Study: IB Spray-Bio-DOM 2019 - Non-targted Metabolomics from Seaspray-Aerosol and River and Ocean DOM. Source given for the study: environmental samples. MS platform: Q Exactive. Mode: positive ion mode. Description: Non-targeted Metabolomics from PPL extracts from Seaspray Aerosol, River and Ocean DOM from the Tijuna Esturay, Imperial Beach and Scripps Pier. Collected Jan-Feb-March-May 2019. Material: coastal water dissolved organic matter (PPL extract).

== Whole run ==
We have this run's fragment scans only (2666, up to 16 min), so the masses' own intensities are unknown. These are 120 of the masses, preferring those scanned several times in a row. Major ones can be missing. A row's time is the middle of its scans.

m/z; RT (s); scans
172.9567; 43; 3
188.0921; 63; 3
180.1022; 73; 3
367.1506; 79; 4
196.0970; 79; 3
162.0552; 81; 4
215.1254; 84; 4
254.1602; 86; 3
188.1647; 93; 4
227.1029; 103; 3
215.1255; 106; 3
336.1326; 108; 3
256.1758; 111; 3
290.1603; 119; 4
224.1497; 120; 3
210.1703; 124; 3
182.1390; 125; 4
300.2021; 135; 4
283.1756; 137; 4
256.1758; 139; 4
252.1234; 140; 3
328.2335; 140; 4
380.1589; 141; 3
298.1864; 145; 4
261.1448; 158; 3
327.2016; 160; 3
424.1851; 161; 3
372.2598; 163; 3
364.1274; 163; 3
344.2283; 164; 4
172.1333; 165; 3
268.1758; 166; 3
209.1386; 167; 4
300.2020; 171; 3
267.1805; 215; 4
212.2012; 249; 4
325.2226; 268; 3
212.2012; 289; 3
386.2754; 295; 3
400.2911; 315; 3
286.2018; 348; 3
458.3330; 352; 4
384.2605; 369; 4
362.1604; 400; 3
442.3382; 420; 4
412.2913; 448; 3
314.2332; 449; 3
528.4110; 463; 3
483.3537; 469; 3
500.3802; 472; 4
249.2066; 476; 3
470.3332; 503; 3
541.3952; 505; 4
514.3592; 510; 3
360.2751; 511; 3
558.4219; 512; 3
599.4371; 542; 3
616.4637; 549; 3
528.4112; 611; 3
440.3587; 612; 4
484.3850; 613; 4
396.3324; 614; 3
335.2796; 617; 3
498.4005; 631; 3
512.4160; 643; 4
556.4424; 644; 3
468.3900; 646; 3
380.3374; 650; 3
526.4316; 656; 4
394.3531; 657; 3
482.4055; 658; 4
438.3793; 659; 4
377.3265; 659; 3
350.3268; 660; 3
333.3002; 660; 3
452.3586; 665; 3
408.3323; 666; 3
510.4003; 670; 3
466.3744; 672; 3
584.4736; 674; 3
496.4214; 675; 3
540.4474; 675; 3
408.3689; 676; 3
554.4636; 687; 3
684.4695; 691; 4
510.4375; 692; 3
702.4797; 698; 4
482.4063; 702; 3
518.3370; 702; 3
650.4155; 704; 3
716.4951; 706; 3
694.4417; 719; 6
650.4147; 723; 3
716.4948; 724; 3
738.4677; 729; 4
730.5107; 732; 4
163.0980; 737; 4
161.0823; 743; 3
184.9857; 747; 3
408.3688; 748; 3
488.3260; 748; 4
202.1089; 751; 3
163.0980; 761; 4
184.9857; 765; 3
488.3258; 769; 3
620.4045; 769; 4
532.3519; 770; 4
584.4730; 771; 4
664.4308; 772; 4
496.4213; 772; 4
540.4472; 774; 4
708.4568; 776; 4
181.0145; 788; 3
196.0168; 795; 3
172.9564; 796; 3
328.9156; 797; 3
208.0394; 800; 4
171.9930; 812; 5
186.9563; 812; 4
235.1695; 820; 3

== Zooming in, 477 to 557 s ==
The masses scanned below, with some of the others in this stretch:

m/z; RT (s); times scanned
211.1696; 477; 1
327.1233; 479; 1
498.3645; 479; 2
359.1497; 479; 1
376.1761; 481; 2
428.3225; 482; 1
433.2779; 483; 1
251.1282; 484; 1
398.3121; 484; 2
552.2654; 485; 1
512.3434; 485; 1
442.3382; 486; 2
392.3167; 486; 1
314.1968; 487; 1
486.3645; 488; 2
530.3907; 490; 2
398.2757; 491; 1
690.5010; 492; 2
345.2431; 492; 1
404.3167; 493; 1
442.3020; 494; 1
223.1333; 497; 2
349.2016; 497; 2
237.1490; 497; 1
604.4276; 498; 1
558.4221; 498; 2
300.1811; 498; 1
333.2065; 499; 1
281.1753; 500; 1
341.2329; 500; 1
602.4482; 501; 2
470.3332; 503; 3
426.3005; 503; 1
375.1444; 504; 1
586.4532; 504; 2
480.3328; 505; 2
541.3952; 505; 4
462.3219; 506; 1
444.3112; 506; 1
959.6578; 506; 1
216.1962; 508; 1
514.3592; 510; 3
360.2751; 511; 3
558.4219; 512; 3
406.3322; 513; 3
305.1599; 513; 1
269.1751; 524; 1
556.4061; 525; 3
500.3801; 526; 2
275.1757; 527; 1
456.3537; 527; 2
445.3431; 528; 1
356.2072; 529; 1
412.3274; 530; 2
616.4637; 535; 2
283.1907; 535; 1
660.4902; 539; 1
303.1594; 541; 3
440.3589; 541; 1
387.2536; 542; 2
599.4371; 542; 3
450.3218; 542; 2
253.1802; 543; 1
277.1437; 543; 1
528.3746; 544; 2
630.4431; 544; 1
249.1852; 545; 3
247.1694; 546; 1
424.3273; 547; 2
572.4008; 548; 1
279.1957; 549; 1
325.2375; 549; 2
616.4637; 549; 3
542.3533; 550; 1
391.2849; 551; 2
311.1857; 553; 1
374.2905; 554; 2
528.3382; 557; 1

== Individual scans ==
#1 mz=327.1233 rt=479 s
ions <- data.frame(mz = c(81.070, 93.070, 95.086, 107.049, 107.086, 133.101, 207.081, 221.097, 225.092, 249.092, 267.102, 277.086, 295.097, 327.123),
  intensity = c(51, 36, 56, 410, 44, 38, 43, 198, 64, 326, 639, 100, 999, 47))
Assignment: The ion is C19H19O5+.
Fragment ions: 327.123: C19H19O5+ (precursor); 295.097: C18H15O4+ (loss of CH4O); 277.086: C18H13O3+; 267.102: C17H15O3+ (loss of C2H4O2); 249.092: C17H13O2+ (loss of C2H6O3); 225.092: C15H13O2+ (loss of C4H6O3); 221.097: C16H13O+ (loss of C3H6O4); 207.081: C15H11O+ (loss of C4H8O4); 107.086: C8H11+; 107.049: C7H7O+; 95.086: C7H11+; 81.070: C6H9+

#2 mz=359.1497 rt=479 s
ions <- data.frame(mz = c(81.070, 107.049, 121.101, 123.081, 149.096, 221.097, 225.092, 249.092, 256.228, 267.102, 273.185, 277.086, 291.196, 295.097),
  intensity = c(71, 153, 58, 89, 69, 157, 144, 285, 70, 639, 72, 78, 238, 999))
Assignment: Ion C20H23O6+, likely [M+H]+ of C20H22O6; structure open.
Fragment ions: 295.097: C18H15O4+; 277.086: C18H13O3+; 267.102: C17H15O3+ (loss of C3H8O3); 249.092: C17H13O2+; 225.092: C15H13O2+ (loss of C5H10O4); 221.097: C16H13O+ (loss of C4H10O5); 149.096: C10H13O+; 123.081: C8H11O+; 121.101: C9H13+; 107.049: C7H7O+; 81.070: C6H9+

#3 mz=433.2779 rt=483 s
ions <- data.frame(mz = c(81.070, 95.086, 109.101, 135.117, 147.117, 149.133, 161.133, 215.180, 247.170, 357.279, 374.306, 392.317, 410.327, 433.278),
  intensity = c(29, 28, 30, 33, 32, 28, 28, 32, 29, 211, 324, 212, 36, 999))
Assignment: The ion is C20H42NaO8+. Another ion of the same compound would help confirm this.

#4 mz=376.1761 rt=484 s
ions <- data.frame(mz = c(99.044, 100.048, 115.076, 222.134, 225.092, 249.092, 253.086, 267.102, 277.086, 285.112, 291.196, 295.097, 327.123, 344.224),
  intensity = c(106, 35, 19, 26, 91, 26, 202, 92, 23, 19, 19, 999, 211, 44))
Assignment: Elutes with scan 2, and together they fit one molecule, C20H22O6, as [M+H]+ there and [M+NH4]+ here. The ion is then C20H26NO6+.
Fragment ions: 327.123: C19H19O5+; 295.097: C18H15O4+; 267.102: C17H15O3+; 225.092: C15H13O2+ (loss of C5H13NO4); 99.044: C5H7O2+

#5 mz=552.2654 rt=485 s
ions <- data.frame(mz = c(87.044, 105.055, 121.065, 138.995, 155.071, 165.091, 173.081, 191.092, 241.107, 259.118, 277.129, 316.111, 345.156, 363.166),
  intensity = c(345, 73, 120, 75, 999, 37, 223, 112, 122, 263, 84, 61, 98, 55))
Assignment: [M+NH4]+ of C24H38O13, probably CC(O)CC(=O)OC(C)CC(=O)OC(C)CC(=O)OC(C)CC(=O)OC(C)CC(=O)OC(C)CC(=O)O.
Ranked candidates for C24H38O13 [M+NH4]+: CC(O)CC(=O)OC(C)CC(=O)OC(C)CC(=O)OC(C)CC(=O)OC(C)CC(=O)OC(C)CC(=O)O: 0.74; something else: 0.26
Fragment ions: 363.166: C16H27O9+ (loss of C8H15NO4); 345.156: C16H25O8+; 277.129: C12H21O7+; 259.118: C12H19O6+; 241.107: C12H17O5+; 191.092: C8H15O5+; 173.081: C8H13O4+; 155.071: C8H11O3+; 121.065: C8H9O+; 105.055: C4H9O3+; 87.044: C4H7O2+

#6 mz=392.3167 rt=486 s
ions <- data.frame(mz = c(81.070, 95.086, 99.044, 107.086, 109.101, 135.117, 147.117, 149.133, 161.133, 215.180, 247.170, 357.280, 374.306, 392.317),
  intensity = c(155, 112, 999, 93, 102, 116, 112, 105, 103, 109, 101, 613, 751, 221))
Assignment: The ion is C24H42NO3+. Class: Steroids and steroid derivatives.
Fragment ions: 392.317: C24H42NO3+ (precursor); 374.306: C24H40NO2+ (loss of H2O); 357.280: C24H37O2+ (loss of H2O + NH3); 247.170: C16H23O2+ (loss of C8H19NO); 215.180: C16H23+ (loss of C8H19NO3); 161.133: C12H17+; 149.133: C11H17+; 147.117: C11H15+; 135.117: C10H15+; 109.101: C8H13+; 107.086: C8H11+; 99.044: C5H7O2+; 95.086: C7H11+; 81.070: C6H9+

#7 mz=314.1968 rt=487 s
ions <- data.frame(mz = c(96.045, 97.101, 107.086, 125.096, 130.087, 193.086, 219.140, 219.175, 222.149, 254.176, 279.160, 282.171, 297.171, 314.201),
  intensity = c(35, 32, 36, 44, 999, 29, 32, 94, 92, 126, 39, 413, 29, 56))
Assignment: The ion is C16H28NO5+.
Fragment ions: 282.171: C15H24NO4+ (loss of CH4O); 254.176: C14H24NO3+ (loss of C2H4O2); 222.149: C13H20NO2+ (loss of C3H8O3); 219.175: C15H23O+ (loss of CH5NO4); 130.087: C6H12NO2+ (loss of C10H16O3); 125.096: C8H13O+ (loss of C8H15NO4)

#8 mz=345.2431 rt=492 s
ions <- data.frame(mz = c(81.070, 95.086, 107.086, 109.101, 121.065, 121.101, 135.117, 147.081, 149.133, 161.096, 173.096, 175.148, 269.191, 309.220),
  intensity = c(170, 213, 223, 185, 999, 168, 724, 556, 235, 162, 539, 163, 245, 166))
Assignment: The ion is C22H33O3+. Class: Steroids and steroid derivatives.
Fragment ions: 269.191: C19H25O+ (loss of C3H8O2); 175.148: C13H19+ (loss of C9H14O3); 173.096: C12H13O+ (loss of C10H20O2); 161.096: C11H13O+ (loss of C11H20O2); 149.133: C11H17+ (loss of C11H16O3); 147.081: C10H11O+ (loss of C12H22O2); 135.117: C10H15+; 121.101: C9H13+; 121.065: C8H9O+; 109.101: C8H13+; 107.086: C8H11+; 95.086: C7H11+; 81.070: C6H9+

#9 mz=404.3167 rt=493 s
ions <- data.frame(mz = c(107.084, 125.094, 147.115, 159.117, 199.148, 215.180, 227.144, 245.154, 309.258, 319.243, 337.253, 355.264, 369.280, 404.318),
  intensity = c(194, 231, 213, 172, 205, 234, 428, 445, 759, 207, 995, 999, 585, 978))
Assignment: The ion is C25H42NO3+.
Fragment ions: 404.318: C25H42NO3+ (precursor); 369.280: C25H37O2+ (loss of H2O + NH3); 355.264: C24H35O2+; 337.253: C24H33O+; 319.243: C24H31+; 309.258: C23H33+; 245.154: C16H21O2+ (loss of C9H21NO); 215.180: C16H23+ (loss of C9H19NO3); 199.148: C15H19+; 159.117: C12H15+

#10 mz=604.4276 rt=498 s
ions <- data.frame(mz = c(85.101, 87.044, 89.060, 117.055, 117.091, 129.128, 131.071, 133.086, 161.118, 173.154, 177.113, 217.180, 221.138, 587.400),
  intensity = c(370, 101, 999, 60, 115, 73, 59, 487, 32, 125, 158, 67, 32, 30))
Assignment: Ion C28H62NO12+, likely [M+NH4]+ of C28H58O12; structure open.
Ranked candidates for C28H58O12 [M+NH4]+: CCCCCCOCCOCCOCCOCCOCCOCCOCCOCCOCCOCCOCCO: 0.49; CCC(C)CCOCCOCCOCCOCCOCCOCCOCCOCCOCCOCCOCCO (in silico): 0.04; something else: 0.47
Fragment ions: 217.180: C12H25O3+; 177.113: C8H17O4+; 173.154: C10H21O2+; 133.086: C6H13O3+; 131.071: C6H11O3+; 129.128: C8H17O+; 117.091: C6H13O2+; 117.055: C5H9O3+; 89.060: C4H9O2+; 87.044: C4H7O2+; 85.101: C6H13+

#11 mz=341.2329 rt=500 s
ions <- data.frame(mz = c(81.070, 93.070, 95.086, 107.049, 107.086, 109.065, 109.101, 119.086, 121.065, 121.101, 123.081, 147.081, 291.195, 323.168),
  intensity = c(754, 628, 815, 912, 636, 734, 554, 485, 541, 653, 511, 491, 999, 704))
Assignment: Ion C19H33O5+, likely [M+H]+ of C19H32O5; structure open.
Fragment ions: 291.195: C18H27O3+; 147.081: C10H11O+; 123.081: C8H11O+; 121.101: C9H13+; 121.065: C8H9O+; 119.086: C9H11+; 109.101: C8H13+; 109.065: C7H9O+; 107.086: C8H11+; 107.049: C7H7O+; 95.086: C7H11+; 93.070: C7H9+; 81.070: C6H9+

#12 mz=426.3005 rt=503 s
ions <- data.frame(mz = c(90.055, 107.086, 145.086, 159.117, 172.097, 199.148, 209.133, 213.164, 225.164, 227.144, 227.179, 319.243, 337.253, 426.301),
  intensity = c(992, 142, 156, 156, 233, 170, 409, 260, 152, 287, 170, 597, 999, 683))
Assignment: Level 3: related to the [M+H-2H2O]+ ion of Ala-DCA, CC(NC(=O)CCC(C)C1CCC2C3CCC4CC(O)CCC4(C)C3CC(O)C12C)C(=O)O, with -H2 (-2.0157 Da). 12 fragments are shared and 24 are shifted. That gives C27H40NO3+. The link is tentative.
Fragment ions: 426.301: C27H40NO3+ (precursor); 337.253: C24H33O+ (loss of C3H7NO2); 319.243: C24H31+ (loss of C3H9NO3); 227.179: C17H23+ (loss of C10H17NO3); 227.144: C16H19O+ (loss of C11H21NO2); 225.164: C17H21+; 213.164: C16H21+; 209.133: C16H17+; 199.148: C15H19+; 172.097: C8H14NO3+; 159.117: C12H15+; 107.086: C8H11+; 90.055: C3H8NO2+

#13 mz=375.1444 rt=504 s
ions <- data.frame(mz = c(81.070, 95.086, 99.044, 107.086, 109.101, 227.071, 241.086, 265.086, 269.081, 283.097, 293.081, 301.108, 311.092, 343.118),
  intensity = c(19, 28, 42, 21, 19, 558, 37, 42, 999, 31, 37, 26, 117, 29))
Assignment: Ion C20H23O7+, likely [M+H]+ of C20H22O7; structure open.
Fragment ions: 311.092: C18H15O5+; 269.081: C16H13O4+ (loss of C4H10O3); 265.086: C17H13O3+; 227.071: C14H11O3+ (loss of C6H12O4); 99.044: C5H7O2+

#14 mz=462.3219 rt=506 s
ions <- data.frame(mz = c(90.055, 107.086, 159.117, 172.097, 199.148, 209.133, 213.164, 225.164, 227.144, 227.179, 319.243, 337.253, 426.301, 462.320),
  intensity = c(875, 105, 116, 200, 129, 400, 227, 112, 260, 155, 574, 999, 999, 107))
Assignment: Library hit: Ala-CA; C27H45NO6; [M+H-H2O]+; CC(NC(=O)CCC(C)C1CCC2C3C(O)CC4CC(O)CCC4(C)C3CC(O)C12C)C(=O)O.
Fragment ions: 462.320: C27H44NO5+ (precursor); 426.301: C27H40NO3+ (loss of 2 H2O); 337.253: C24H33O+; 319.243: C24H31+; 227.179: C17H23+; 227.144: C16H19O+; 225.164: C17H21+; 213.164: C16H21+; 209.133: C16H17+; 199.148: C15H19+; 172.097: C8H14NO3+; 159.117: C12H15+; 107.086: C8H11+; 90.055: C3H8NO2+

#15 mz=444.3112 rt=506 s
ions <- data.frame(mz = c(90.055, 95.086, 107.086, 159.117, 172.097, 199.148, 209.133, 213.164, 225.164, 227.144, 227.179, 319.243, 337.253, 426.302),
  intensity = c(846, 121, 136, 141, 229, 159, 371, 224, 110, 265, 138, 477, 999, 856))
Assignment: Elutes with scan 14, and together they fit one molecule, C27H45NO6, as [M+H-H2O]+ there and [M+H-2H2O]+ here. That would make the ion C27H42NO4+.
Fragment ions: 426.302: C27H40NO3+ (loss of H2O); 337.253: C24H33O+ (loss of C3H9NO3); 319.243: C24H31+; 227.179: C17H23+; 227.144: C16H19O+; 225.164: C17H21+; 213.164: C16H21+; 209.133: C16H17+; 199.148: C15H19+; 172.097: C8H14NO3+; 159.117: C12H15+; 107.086: C8H11+; 95.086: C7H11+; 90.055: C3H8NO2+

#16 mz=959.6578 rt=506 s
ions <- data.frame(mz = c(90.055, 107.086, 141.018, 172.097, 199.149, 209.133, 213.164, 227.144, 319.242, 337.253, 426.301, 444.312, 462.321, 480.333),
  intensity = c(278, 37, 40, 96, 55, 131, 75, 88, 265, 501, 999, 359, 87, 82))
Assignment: Appears at about the same time as scan 14, and the two masses fit one molecule, C27H45NO6, as [M+H-H2O]+ there and [2M+H]+ here. So this ion is probably C54H91N2O12+.
Ranked candidates for C27H45NO6 [2M+H]+: Ala-CA, CC(NC(=O)CCC(C)C1CCC2C3C(O)CC4CC(O)CCC4(C)C3CC(O)C12C)C(=O)O: 0.20; Cholylsarcosine, CC(CCC(=O)N(C)CC(=O)O)C1CCC2C3C(O)CC4CC(O)CCC4(C)C3CC(O)C12C: 0.05; something else: 0.75
Fragment ions: 480.333: C27H46NO6+; 462.321: C27H44NO5+; 444.312: C27H42NO4+; 426.301: C27H40NO3+; 337.253: C24H33O+; 319.242: C24H31+; 227.144: C16H19O+; 213.164: C16H21+; 209.133: C16H17+; 199.149: C15H19+; 172.097: C8H14NO3+; 90.055: C3H8NO2+

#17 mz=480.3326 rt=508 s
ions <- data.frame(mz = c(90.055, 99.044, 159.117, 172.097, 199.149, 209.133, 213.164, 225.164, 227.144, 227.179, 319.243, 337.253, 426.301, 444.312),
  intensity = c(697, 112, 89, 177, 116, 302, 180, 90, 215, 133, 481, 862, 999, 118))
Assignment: Elutes with scan 14, and the two masses fit one molecule, C27H45NO6, as [M+H-H2O]+ there and [M+H]+ here. Putatively Ala-CA (C27H45NO6, [M+H]+): C12CCC(C(C)CCC(=O)NC(C)C(=O)O)C1(C)C(O)CC1C2C(O)CC2CC(O)CCC21C Regioisomers cannot be ruled out by MS2.
Fragment ions: 444.312: C27H42NO4+ (loss of 2 H2O); 426.301: C27H40NO3+ (loss of 3 H2O); 337.253: C24H33O+; 319.243: C24H31+; 227.179: C17H23+; 227.144: C16H19O+; 225.164: C17H21+; 213.164: C16H21+; 209.133: C16H17+; 199.149: C15H19+; 172.097: C8H14NO3+; 159.117: C12H15+; 90.055: C3H8NO2+

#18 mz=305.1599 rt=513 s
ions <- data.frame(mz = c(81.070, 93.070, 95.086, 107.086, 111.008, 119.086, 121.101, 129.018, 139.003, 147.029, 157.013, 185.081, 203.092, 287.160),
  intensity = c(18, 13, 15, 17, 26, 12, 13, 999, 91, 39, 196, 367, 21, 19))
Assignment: Tentatively 1,3-Dibutyl citrate, CCCCOC(=O)CC(O)(CC(=O)OCCCC)C(=O)O or a related isomer (C14H24O7, [M+H]+). Class: Carboxylic acids and derivatives.
Fragment ions: 185.081: C9H13O4+ (loss of C5H12O3); 157.013: C6H5O5+; 129.018: C5H5O4+ (loss of C9H20O3)

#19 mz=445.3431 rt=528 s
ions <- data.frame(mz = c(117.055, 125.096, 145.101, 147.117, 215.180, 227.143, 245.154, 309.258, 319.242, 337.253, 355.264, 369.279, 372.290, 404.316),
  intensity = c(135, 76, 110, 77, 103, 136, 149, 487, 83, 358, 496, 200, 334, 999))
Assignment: Tentative composition C27H45N2O3+.
Fragment ions: 404.316: C25H42NO3+ (loss of C2H3N); 372.290: C24H38NO2+ (loss of C3H7NO); 369.279: C25H37O2+ (loss of C2H8N2O); 355.264: C24H35O2+ (loss of C3H10N2O); 337.253: C24H33O+; 319.242: C24H31+; 309.258: C23H33+ (loss of C4H12N2O3); 245.154: C16H21O2+; 227.143: C16H19O+; 215.180: C16H23+; 147.117: C11H15+; 145.101: C11H13+; 125.096: C8H13O+; 117.055: C5H9O3+

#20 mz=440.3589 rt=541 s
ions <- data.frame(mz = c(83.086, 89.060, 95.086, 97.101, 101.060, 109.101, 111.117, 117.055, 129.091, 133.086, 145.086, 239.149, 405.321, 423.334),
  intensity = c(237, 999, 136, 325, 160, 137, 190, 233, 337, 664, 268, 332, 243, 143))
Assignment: Ion C22H50NO7+, likely [M+NH4]+ of C22H46O7; structure open.
Fragment ions: 405.321: C22H45O6+ (loss of H2O + NH3); 239.149: C10H23O6+; 145.086: C7H13O3+; 133.086: C6H13O3+; 129.091: C7H13O2+; 117.055: C5H9O3+; 111.117: C8H15+; 109.101: C8H13+; 101.060: C5H9O2+; 97.101: C7H13+; 95.086: C7H11+; 89.060: C4H9O2+; 83.086: C6H11+

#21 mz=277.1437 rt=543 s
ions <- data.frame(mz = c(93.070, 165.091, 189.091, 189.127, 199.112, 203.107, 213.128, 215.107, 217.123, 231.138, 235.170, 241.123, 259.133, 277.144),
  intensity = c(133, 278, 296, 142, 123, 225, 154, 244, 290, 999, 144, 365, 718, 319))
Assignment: Ion C16H21O4+, likely [M+H]+ of C16H20O4; structure open.
Ranked candidates: CC1=C(C)C(=O)C(CCC2(C)CCC(=O)O2)=C(C)C1=O as [M+H]+: 0.21; CC(=CCC1=C(C)C(=O)C(C)=C(C)C1=O)CCC(=O)O as [M+H]+: 0.16; Tocopheronic acid, CC1=C(C)C(=O)C(CCC(C)(O)CCC(=O)O)=C(C)C1=O as [M+H-H2O]+: 0.07; something else: 0.56
Fragment ions: 277.144: C16H21O4+ (precursor); 259.133: C16H19O3+ (loss of H2O); 241.123: C16H17O2+ (loss of 2 H2O); 231.138: C15H19O2+ (loss of CH2O2); 217.123: C14H17O2+ (loss of C2H4O2); 215.107: C14H15O2+ (loss of C2H6O2); 213.128: C15H17O+ (loss of CH2O2 + H2O); 203.107: C13H15O2+ (loss of C3H6O2); 199.112: C14H15O+ (loss of C2H6O3); 189.127: C13H17O+ (loss of C3H4O3); 189.091: C12H13O2+ (loss of C4H8O2); 165.091: C10H13O2+ (loss of C6H8O2); 93.070: C7H9+ (loss of C9H12O4)

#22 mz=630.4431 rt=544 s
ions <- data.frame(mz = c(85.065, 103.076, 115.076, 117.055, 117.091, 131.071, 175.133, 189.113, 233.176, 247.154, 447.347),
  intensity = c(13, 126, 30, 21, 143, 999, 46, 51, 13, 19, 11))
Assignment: Ion C30H64NO12+, likely [M+NH4]+ of C30H60O12; structure open.
Ranked candidates for C30H60O12 [M+NH4]+: CC(O)COC(C)COC(C)COC(C)COC(C)COC(C)COC(C)COC(C)COC(C)COC(C)C(=O)O (in silico): 0.09; CC(O)COC(C)COC(C)COC(C)COC(C)COC(C)COC(C)COC(C)COC(C)COCCC(=O)O: 0.06; something else: 0.85
Fragment ions: 189.113: C9H17O4+; 175.133: C9H19O3+; 131.071: C6H11O3+; 117.091: C6H13O2+; 103.076: C5H11O2+

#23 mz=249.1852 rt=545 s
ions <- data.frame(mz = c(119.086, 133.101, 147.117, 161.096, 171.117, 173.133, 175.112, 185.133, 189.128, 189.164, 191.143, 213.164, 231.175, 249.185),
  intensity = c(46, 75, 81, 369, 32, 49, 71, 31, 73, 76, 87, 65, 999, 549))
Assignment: Ion C16H25O2+, likely [M+H]+ of C16H24O2; structure open.
Ranked candidates for C16H24O2 [M+H]+: CC1=C2CC3CC(CO)C(C)C2(CC1=O)C3(C)C: 0.13; CCCC1CCC2=C(CCC3(C)C2=CCC3O)O1: 0.08; CC1(C)CCCC2(C)C1=CC(=O)C1(C)OCCC21: 0.04; something else: 0.75
Fragment ions: 249.185: C16H25O2+ (precursor); 231.175: C16H23O+ (loss of H2O); 213.164: C16H21+ (loss of 2 H2O); 191.143: C13H19O+ (loss of C3H6O); 189.164: C14H21+ (loss of C2H4O2); 189.128: C13H17O+ (loss of C3H8O); 175.112: C12H15O+ (loss of C4H10O); 173.133: C13H17+ (loss of C3H8O2); 161.096: C11H13O+ (loss of C5H12O); 147.117: C11H15+ (loss of C5H10O2); 133.101: C10H13+ (loss of C6H12O2); 119.086: C9H11+ (loss of C7H14O2)

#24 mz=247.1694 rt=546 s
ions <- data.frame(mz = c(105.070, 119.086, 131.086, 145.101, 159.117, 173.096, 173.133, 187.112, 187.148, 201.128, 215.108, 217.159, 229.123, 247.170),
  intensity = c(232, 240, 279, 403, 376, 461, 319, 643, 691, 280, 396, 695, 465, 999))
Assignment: The ion is C16H23O2+.
Fragment ions: 247.170: C16H23O2+ (precursor); 217.159: C15H21O+ (loss of CH2O); 201.128: C14H17O+ (loss of C2H6O); 187.148: C14H19+ (loss of C2H4O2); 187.112: C13H15O+ (loss of C3H8O); 173.133: C13H17+ (loss of C3H6O2); 173.096: C12H13O+ (loss of C4H10O); 159.117: C12H15+ (loss of C4H8O2); 145.101: C11H13+ (loss of C5H10O2); 131.086: C10H11+ (loss of C6H12O2); 119.086: C9H11+ (loss of C7H12O2); 105.070: C8H9+ (loss of C8H14O2)

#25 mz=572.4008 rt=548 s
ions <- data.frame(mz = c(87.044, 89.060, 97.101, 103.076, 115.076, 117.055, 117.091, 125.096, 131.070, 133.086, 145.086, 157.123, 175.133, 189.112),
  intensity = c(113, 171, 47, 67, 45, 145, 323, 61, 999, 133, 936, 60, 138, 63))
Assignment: Ion C27H58NO11+, likely [M+NH4]+ of C27H54O11; structure open.
Fragment ions: 189.112: C9H17O4+; 175.133: C9H19O3+; 157.123: C9H17O2+; 145.086: C7H13O3+; 133.086: C6H13O3+; 131.070: C6H11O3+; 125.096: C8H13O+; 117.091: C6H13O2+; 117.055: C5H9O3+; 115.076: C6H11O2+; 103.076: C5H11O2+; 97.101: C7H13+; 89.060: C4H9O2+; 87.044: C4H7O2+

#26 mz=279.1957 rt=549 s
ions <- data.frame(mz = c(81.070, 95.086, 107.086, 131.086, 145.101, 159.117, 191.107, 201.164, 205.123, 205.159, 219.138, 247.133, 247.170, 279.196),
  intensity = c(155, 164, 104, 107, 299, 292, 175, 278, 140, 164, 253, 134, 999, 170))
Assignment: The ion is C17H27O3+.
Fragment ions: 279.196: C17H27O3+ (precursor); 247.170: C16H23O2+ (loss of CH4O); 219.138: C14H19O2+ (loss of C3H8O); 205.159: C14H21O+ (loss of C3H6O2); 205.123: C13H17O2+ (loss of C4H10O); 201.164: C15H21+ (loss of C2H6O3); 191.107: C12H15O2+ (loss of C5H12O); 159.117: C12H15+ (loss of C5H12O3); 145.101: C11H13+ (loss of C6H14O3); 131.086: C10H11+ (loss of C7H16O3); 107.086: C8H11+ (loss of C9H16O3); 95.086: C7H11+ (loss of C10H16O3); 81.070: C6H9+ (loss of C11H18O3)

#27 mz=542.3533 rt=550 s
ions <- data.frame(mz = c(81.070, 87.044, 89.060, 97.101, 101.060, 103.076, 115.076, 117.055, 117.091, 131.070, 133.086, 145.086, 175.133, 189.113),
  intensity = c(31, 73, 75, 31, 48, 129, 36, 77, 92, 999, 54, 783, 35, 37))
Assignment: Ion C25H52NO11+, likely [M+NH4]+ of C25H48O11; structure open.
Fragment ions: 145.086: C7H13O3+; 133.086: C6H13O3+; 131.070: C6H11O3+; 117.091: C6H13O2+; 117.055: C5H9O3+; 103.076: C5H11O2+; 101.060: C5H9O2+; 89.060: C4H9O2+; 87.044: C4H7O2+

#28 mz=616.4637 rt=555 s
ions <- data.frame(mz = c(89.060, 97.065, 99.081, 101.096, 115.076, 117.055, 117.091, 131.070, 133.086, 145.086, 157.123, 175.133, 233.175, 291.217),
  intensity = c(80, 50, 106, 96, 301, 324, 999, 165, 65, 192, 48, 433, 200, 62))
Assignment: [M+NH4]+ of C30H62O11: PPG (10), CC(O)COC(C)COC(C)COC(C)COC(C)COC(C)COC(C)COC(C)COC(C)COC(C)CO, or an isomer much like it.
Ranked candidates for C30H62O11 [M+NH4]+: PPG (10), CC(O)COC(C)COC(C)COC(C)COC(C)COC(C)COC(C)COC(C)COC(C)COC(C)CO: 0.46; CC(O)COC(C)COC(C)COC(C)COC(C)COCC(C)OCC(C)OCC(C)OCC(C)OCC(C)O: 0.10; something else: 0.44
Fragment ions: 291.217: C15H31O5+; 233.175: C12H25O4+; 175.133: C9H19O3+; 157.123: C9H17O2+; 145.086: C7H13O3+; 133.086: C6H13O3+; 131.070: C6H11O3+; 117.091: C6H13O2+; 117.055: C5H9O3+; 115.076: C6H11O2+; 101.096: C6H13O+; 99.081: C6H11O+; 97.065: C6H9O+; 89.060: C4H9O2+

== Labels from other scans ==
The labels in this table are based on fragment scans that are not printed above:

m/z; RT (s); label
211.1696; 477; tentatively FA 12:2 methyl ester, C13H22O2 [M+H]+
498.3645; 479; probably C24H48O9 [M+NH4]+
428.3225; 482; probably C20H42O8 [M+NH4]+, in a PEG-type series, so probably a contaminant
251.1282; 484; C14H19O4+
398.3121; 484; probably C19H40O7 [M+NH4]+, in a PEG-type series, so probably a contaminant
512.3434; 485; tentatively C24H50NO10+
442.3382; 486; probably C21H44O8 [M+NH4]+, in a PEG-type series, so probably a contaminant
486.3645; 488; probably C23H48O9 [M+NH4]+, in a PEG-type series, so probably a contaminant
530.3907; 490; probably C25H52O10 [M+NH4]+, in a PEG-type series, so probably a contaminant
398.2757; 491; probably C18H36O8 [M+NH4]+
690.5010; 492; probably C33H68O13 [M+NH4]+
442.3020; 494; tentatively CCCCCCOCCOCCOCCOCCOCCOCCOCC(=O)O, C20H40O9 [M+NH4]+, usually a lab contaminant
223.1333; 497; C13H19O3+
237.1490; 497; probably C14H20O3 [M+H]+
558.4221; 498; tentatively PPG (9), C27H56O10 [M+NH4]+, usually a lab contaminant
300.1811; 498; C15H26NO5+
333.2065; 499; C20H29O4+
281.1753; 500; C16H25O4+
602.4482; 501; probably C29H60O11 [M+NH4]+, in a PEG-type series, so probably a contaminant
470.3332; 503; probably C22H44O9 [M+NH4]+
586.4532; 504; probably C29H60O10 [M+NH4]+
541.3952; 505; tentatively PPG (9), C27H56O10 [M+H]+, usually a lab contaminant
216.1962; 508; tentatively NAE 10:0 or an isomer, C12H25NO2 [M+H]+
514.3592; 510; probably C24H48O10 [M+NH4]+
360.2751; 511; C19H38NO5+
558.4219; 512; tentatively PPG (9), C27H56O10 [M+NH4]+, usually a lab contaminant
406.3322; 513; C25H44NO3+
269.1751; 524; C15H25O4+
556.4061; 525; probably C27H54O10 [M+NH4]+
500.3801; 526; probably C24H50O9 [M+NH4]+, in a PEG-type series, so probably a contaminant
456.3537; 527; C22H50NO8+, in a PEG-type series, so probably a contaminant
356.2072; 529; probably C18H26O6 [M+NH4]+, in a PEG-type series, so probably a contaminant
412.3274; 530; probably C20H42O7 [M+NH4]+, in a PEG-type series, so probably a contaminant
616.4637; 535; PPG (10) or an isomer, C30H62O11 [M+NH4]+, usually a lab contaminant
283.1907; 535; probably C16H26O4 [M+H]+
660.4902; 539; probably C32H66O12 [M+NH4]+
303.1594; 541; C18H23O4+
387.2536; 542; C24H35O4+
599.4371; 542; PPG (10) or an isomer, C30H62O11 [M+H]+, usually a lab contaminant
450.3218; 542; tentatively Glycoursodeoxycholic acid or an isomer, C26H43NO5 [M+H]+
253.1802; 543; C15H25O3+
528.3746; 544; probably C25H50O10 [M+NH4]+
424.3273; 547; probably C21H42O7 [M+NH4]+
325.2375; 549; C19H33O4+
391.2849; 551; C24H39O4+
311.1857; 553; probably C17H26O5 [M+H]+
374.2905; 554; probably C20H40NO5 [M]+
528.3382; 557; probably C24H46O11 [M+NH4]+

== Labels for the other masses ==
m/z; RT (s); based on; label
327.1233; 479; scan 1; C19H19O5+
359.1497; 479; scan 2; probably C20H22O6 [M+H]+
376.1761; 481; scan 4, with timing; probably [M+NH4]+ of the molecule that gives 359.1497 (C20H22O6)
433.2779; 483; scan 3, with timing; probably [M+Na]+ of the molecule that gives 428.3225 (C20H42O8), in a PEG-type series, so probably a contaminant
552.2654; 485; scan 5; likely CC(O)CC(=O)OC(C)CC(=O)OC(C)CC(=O)OC(C)CC(=O)OC(C)CC(=O)OC(C)CC(=O)O, C24H38O13 [M+NH4]+, usually a lab contaminant
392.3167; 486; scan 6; C24H42NO3+
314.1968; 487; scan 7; C16H28NO5+
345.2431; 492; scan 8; C22H33O3+
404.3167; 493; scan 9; C25H42NO3+
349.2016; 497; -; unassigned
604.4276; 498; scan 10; probably C28H58O12 [M+NH4]+
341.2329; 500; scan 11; probably C19H32O5 [M+H]+
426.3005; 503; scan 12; C27H40NO3+
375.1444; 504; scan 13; probably C20H22O7 [M+H]+
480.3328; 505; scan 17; putatively Ala-CA, C27H45NO6 [M+H]+
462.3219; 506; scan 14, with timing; probably [M+H-H2O]+ of the molecule that gives 480.3328 (putatively Ala-CA)
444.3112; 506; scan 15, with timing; probably [M+H-2H2O]+ of the molecule that gives 480.3328 (putatively Ala-CA)
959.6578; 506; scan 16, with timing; probably [2M+H]+ of the molecule that gives 480.3328 (putatively Ala-CA)
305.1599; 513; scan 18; tentatively 1,3-Dibutyl citrate or an isomer, C14H24O7 [M+H]+, usually a lab contaminant
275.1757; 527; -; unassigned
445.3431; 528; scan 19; tentatively C27H45N2O3+
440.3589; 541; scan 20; probably C22H46O7 [M+NH4]+
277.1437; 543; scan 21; probably C16H20O4 [M+H]+
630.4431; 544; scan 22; probably C30H60O12 [M+NH4]+
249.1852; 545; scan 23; probably C16H24O2 [M+H]+
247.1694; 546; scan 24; C16H23O2+
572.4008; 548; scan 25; probably C27H54O11 [M+NH4]+
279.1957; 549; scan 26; C17H27O3+
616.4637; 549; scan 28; PPG (10) or an isomer, C30H62O11 [M+NH4]+, usually a lab contaminant
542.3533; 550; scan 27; probably C25H48O11 [M+NH4]+

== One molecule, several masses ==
- At 479 s, 2 masses probably come from one molecule, C20H22O6: 359.1497 [M+H]+ and 376.1761 [M+NH4]+.
- At 482 s, 2 masses probably come from one molecule, C20H42O8, in a PEG-type series, so probably a contaminant: 428.3225 [M+NH4]+ and 433.2779 [M+Na]+.
- At 505 s, 4 masses probably come from one molecule, putatively Ala-CA (C27H45NO6): 480.3328 [M+H]+, 462.3219 [M+H-H2O]+, 444.3112 [M+H-2H2O]+ and 959.6578 [2M+H]+.